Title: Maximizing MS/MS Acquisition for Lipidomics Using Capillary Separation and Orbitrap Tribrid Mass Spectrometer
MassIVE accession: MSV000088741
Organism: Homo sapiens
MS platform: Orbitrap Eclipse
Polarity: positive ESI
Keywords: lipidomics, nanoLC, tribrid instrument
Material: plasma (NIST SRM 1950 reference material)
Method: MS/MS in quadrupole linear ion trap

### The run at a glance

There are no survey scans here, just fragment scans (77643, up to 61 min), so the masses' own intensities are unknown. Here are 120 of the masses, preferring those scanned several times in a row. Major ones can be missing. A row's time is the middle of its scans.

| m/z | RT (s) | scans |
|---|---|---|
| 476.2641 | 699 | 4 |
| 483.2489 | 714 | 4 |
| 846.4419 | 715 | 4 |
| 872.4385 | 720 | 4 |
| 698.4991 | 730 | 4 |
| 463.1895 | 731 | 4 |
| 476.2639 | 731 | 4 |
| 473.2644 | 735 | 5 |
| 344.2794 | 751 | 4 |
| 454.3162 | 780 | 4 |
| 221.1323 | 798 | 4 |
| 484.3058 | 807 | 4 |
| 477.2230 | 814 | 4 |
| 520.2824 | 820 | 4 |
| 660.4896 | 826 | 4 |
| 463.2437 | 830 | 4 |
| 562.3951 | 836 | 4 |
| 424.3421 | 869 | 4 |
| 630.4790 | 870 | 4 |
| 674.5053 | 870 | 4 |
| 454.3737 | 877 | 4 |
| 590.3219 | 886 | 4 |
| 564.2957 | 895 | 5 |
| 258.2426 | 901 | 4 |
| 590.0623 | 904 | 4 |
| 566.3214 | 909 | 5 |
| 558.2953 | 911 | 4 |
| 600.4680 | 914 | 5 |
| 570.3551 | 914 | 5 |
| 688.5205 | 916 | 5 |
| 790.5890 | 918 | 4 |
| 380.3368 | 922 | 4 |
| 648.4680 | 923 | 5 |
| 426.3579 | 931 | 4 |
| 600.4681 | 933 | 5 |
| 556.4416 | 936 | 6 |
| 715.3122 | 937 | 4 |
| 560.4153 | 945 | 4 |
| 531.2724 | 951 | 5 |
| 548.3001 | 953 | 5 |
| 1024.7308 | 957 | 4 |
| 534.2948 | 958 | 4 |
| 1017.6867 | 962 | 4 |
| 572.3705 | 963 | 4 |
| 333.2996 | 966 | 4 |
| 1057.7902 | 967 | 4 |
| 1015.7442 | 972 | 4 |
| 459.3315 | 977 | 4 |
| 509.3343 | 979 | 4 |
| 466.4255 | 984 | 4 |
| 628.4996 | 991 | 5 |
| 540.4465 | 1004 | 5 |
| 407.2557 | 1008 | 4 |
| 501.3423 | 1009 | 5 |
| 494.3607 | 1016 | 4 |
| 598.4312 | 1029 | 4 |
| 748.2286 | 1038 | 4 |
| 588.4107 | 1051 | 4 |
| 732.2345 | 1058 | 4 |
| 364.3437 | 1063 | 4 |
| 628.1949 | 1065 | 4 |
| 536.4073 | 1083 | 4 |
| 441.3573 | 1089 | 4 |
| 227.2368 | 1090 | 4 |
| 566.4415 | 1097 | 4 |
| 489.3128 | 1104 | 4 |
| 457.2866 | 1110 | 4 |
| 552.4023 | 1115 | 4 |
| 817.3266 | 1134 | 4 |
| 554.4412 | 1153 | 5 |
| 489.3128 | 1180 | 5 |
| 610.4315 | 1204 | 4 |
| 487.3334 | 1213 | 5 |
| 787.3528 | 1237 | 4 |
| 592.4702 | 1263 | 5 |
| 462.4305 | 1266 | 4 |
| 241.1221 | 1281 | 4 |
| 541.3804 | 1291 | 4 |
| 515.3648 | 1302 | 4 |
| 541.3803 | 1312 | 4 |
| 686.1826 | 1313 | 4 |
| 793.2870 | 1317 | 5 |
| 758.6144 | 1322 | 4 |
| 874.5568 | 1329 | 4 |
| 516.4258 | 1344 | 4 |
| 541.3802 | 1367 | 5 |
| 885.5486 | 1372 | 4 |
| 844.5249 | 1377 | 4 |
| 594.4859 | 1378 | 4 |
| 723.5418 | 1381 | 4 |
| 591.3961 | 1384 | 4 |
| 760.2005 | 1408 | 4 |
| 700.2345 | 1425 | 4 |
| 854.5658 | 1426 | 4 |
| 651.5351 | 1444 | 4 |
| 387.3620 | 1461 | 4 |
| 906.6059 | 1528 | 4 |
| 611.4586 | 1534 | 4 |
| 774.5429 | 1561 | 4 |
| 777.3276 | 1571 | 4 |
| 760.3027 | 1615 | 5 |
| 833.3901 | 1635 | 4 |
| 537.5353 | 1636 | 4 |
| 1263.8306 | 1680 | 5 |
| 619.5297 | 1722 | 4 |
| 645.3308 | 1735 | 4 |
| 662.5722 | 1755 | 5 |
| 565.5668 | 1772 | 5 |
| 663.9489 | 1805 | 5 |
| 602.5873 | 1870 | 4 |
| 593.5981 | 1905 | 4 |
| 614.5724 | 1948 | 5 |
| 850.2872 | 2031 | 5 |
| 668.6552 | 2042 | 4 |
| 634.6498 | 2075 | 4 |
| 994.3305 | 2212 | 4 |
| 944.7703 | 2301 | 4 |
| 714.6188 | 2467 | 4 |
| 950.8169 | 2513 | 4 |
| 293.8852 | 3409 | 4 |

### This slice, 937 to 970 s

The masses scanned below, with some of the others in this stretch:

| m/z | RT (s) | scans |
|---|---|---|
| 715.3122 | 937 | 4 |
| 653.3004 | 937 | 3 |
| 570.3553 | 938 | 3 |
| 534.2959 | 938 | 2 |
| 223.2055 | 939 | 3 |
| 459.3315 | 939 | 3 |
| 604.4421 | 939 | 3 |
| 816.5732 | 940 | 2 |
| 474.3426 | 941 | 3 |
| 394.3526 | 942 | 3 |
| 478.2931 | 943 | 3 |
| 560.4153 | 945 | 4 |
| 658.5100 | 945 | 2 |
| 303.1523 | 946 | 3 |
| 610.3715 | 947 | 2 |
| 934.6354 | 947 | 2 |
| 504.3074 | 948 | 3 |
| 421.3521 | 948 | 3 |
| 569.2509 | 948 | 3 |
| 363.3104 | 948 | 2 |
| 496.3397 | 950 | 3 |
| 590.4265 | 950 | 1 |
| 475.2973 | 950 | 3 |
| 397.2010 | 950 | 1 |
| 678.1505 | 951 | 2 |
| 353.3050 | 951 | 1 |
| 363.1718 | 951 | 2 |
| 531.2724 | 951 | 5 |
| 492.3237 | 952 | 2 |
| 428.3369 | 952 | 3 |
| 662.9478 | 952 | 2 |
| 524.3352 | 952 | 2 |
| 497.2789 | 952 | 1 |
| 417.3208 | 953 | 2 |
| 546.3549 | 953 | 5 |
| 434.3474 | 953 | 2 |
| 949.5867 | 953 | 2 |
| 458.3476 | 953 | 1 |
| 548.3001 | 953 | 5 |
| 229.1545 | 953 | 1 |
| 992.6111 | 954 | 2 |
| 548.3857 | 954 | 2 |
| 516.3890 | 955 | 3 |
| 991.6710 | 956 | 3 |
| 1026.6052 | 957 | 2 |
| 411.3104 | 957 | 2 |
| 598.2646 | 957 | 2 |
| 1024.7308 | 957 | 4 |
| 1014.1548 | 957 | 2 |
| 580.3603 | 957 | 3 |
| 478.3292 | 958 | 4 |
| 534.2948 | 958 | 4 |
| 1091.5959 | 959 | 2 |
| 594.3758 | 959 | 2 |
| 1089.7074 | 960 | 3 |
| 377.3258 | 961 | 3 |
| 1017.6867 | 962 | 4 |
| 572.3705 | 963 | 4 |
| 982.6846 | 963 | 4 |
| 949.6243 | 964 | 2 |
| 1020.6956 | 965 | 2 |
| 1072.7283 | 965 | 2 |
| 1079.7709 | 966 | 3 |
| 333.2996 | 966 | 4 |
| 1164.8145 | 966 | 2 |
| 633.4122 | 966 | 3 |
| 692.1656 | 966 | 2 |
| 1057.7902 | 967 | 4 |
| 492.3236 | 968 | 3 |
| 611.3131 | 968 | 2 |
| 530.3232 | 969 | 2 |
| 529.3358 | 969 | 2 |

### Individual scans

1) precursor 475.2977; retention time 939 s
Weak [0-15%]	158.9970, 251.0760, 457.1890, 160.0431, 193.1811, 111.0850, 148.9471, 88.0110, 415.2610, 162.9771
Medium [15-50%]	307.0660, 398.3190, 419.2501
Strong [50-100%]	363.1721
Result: Best ion formula, uncertain: C28H44O4P+. Class: Organic phosphoric acids and derivatives.
Annotated peaks:
- m/z 363.1721 C20H28O4P+
Ranked candidates for C28H43O4P [M+H]+:
- CC(C)(C)CC(C)(C)c1ccc(OP(=O)(O)Oc2ccc(C(C)(C)CC(C)(C)C)cc2)cc1 (0.38)
- bis(4-octylphenyl) hydrogen phosphate, CCCCCCCCc1ccc(OP(=O)(O)Oc2ccc(CCCCCCCC)cc2)cc1 (0.08)
- none of these (0.54)

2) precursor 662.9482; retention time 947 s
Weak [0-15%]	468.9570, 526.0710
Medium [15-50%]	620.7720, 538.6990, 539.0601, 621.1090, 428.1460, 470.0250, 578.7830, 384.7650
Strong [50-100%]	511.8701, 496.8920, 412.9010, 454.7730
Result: Reads as inorganic or metal-containing ion.

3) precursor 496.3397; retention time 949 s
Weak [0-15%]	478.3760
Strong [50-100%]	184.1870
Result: Best ion formula, uncertain: C24H51NO7P+. Much of the strong signal is not assigned to this ion.

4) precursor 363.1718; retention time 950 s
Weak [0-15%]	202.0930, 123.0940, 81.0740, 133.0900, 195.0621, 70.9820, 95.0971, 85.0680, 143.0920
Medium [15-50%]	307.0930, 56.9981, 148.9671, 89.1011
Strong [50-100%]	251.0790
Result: Composition C20H28O4P+; not identified further. This scan alone may not settle the call. Much of the strong signal is not assigned to this ion.

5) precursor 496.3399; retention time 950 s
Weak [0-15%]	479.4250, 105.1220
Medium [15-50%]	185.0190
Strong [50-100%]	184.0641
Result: Best ion formula, uncertain: C24H51NO7P+. Class: Glycerophospholipids.

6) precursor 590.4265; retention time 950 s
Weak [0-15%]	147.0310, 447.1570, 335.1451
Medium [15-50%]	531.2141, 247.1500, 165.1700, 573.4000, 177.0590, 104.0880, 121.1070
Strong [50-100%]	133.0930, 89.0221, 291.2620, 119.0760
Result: Best ion formula, uncertain: C31H60NO9+. This scan alone may not settle the call.

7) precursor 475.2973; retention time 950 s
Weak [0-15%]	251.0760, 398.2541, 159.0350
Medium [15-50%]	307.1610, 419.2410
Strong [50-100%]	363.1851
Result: Composition C28H44O4P+; not identified further. This scan alone may not settle the call. Much of the strong signal is not assigned to this ion.

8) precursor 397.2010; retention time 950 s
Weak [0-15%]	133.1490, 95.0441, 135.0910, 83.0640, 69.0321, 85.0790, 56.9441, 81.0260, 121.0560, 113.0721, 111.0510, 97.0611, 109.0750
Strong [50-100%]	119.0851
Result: Best ion formula, uncertain: C24H29O5+.
Annotated peaks:
- m/z 119.0851 C9H11+

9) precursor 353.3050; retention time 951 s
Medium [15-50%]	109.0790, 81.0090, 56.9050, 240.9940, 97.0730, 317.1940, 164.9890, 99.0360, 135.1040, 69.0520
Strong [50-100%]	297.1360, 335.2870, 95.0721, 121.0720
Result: Not annotated.

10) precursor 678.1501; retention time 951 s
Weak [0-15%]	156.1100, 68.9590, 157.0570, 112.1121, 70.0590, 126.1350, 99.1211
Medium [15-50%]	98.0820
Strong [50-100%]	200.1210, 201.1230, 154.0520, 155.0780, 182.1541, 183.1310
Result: Unknown.

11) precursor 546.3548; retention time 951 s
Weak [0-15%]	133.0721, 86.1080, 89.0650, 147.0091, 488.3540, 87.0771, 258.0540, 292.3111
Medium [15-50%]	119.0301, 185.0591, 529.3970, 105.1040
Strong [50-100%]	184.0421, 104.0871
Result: Composition C28H53NO7P+; not identified further. This scan alone may not settle the call. Much of the strong signal is not assigned to this ion.

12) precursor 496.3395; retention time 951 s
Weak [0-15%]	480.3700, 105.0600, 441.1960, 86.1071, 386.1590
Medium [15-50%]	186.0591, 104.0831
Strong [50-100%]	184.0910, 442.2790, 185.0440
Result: Best ion formula, uncertain: C24H51NO7P+. This scan alone may not settle the call. Much of the strong signal is not assigned to this ion.

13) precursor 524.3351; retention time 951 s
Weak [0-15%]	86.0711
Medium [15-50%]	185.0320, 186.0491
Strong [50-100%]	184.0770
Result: Composition C25H51NO8P+; not identified further. This scan alone may not settle the call.

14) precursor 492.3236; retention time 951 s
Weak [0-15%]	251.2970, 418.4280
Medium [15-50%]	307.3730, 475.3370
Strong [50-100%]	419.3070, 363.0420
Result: Best ion formula, uncertain: C28H47NO4P+. This scan alone may not settle the call. Much of the strong signal is not assigned to this ion.

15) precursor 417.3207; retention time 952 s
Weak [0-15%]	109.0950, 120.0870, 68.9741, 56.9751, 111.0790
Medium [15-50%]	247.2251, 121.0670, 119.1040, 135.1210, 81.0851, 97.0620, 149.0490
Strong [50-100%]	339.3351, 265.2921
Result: Composition C23H45O6+; not identified further. This scan alone may not settle the call. Much of the strong signal is not assigned to this ion.

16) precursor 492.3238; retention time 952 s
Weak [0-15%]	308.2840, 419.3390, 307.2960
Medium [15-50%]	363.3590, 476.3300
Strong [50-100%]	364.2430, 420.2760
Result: Best ion formula, uncertain: C28H47NO4P+. This scan alone may not settle the call.

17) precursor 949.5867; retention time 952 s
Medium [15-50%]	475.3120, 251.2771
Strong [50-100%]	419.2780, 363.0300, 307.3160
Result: Best ion formula, uncertain: C56H87O8P2+. This ion alone may not settle the call.

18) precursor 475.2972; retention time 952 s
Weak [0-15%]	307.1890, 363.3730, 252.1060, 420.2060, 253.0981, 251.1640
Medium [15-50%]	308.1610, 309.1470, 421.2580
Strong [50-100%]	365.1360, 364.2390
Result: Composition C28H44O4P+; not identified further. This scan alone may not settle the call. Much of the strong signal is not assigned to this ion.

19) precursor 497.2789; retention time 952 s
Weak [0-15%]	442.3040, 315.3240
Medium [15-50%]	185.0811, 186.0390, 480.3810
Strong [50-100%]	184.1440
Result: Best ion formula, uncertain: C28H43NaO4P+. This ion alone may not settle the call.

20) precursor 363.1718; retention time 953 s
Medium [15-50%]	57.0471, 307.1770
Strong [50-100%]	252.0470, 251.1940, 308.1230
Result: Composition C20H28O4P+; not identified further. This scan alone may not settle the call. Much of the strong signal is not assigned to this ion.

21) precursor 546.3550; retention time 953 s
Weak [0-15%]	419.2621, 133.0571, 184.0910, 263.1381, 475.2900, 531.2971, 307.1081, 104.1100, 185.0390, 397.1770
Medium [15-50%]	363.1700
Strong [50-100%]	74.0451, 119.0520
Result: Composition C28H53NO7P+; not identified further. This scan alone may not settle the call. Much of the strong signal is not assigned to this ion.

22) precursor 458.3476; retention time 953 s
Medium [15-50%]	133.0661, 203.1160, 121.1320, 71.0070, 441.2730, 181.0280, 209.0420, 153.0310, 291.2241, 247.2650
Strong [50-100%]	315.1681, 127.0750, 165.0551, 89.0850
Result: Best ion formula, uncertain: C25H48NO6+.

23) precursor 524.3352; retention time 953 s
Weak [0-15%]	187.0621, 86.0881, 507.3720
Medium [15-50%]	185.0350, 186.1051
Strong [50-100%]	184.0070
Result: Best ion formula, uncertain: C25H51NO8P+.
Annotated peaks:
- m/z 185.0350 C8H10O3P+

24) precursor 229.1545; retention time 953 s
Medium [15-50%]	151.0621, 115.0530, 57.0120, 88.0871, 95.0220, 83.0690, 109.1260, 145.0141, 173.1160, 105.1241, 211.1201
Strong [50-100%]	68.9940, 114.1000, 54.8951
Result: Best ion formula, uncertain: C11H21N2O3+. This scan alone may not settle the call.

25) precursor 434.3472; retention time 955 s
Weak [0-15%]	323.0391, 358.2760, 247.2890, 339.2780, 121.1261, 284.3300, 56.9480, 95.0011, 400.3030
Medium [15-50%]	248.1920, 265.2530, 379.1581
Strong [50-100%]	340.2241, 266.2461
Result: Composition C23H48NO6+; not identified further. This scan alone may not settle the call. Much of the strong signal is not assigned to this ion.

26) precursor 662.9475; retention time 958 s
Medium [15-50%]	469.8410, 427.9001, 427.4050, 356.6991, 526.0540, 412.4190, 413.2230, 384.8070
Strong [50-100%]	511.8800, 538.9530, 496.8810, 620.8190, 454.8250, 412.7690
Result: Reads as inorganic or metal-containing ion.

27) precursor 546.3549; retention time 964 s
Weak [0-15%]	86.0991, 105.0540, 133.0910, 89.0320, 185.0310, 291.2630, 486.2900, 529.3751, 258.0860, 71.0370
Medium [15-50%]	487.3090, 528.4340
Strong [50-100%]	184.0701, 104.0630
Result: C28H53NO7P+; most likely C28H52NO7P as [M+H]+. No structure assigned.

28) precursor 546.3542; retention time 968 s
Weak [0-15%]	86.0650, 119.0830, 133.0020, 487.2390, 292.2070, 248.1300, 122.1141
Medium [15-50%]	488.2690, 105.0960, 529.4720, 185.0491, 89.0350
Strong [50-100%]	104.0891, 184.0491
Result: Best ion formula, uncertain: C28H53NO7P+. This scan alone may not settle the call. Much of the strong signal is not assigned to this ion.

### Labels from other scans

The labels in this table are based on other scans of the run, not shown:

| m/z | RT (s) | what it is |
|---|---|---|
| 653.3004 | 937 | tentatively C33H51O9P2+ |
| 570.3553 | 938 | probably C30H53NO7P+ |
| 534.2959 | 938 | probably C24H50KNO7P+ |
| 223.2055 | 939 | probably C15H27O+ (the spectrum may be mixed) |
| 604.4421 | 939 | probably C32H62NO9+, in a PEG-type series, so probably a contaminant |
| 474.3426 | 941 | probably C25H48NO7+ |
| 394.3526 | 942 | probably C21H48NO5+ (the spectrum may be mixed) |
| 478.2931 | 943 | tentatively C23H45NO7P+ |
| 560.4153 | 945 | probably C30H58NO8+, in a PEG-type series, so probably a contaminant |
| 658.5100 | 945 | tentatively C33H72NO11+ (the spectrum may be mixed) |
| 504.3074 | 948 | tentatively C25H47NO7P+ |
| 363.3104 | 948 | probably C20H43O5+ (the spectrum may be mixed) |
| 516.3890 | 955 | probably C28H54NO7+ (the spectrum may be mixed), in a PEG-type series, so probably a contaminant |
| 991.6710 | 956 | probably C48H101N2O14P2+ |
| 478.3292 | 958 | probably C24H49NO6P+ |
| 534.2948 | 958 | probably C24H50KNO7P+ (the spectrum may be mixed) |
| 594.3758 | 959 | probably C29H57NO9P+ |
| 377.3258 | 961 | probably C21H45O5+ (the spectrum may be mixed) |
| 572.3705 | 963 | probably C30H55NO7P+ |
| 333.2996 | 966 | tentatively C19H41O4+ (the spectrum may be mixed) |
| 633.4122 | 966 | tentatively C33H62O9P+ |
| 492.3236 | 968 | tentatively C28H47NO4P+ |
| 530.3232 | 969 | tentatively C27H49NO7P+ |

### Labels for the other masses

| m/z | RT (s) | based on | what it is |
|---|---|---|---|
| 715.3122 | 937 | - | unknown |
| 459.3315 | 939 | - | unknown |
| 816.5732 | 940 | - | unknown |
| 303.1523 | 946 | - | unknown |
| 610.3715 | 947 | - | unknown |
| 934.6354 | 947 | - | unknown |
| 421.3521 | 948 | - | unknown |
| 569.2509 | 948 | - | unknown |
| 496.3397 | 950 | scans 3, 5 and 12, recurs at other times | tentatively C24H51NO7P+ (the spectrum may be mixed) (perhaps background, or a peak's tail) |
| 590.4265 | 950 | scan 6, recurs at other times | tentatively C31H60NO9+ (perhaps background, or a peak's tail) |
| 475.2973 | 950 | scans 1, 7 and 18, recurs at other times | tentatively C28H44O4P+ (perhaps background, or a peak's tail) |
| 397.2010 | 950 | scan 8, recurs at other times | tentatively C24H29O5+ (perhaps background, or a peak's tail) |
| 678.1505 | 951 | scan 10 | unknown |
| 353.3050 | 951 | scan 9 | unknown |
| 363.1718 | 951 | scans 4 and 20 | probably C20H28O4P+ (the spectrum may be mixed) |
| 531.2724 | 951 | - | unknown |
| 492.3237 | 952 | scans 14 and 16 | tentatively C28H47NO4P+ (the spectrum may be mixed) |
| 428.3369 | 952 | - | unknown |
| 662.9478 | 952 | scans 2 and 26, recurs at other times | probably an inorganic or metal-containing ion (perhaps background, or a peak's tail) |
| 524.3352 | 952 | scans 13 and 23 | probably C25H51NO8P+ |
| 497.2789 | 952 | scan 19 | tentatively C28H43NaO4P+ |
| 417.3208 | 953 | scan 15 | probably C23H45O6+ (the spectrum may be mixed) |
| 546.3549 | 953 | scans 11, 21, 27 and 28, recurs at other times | probably C28H52NO7P [M+H]+ (perhaps background, or a peak's tail) |
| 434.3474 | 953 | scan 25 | probably C23H48NO6+ (the spectrum may be mixed) |
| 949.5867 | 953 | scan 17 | tentatively C56H87O8P2+ |
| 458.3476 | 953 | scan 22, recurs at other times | tentatively C25H48NO6+ (perhaps background, or a peak's tail) |
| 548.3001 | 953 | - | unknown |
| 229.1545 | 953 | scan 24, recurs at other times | tentatively C11H21N2O3+ (perhaps background, or a peak's tail) |
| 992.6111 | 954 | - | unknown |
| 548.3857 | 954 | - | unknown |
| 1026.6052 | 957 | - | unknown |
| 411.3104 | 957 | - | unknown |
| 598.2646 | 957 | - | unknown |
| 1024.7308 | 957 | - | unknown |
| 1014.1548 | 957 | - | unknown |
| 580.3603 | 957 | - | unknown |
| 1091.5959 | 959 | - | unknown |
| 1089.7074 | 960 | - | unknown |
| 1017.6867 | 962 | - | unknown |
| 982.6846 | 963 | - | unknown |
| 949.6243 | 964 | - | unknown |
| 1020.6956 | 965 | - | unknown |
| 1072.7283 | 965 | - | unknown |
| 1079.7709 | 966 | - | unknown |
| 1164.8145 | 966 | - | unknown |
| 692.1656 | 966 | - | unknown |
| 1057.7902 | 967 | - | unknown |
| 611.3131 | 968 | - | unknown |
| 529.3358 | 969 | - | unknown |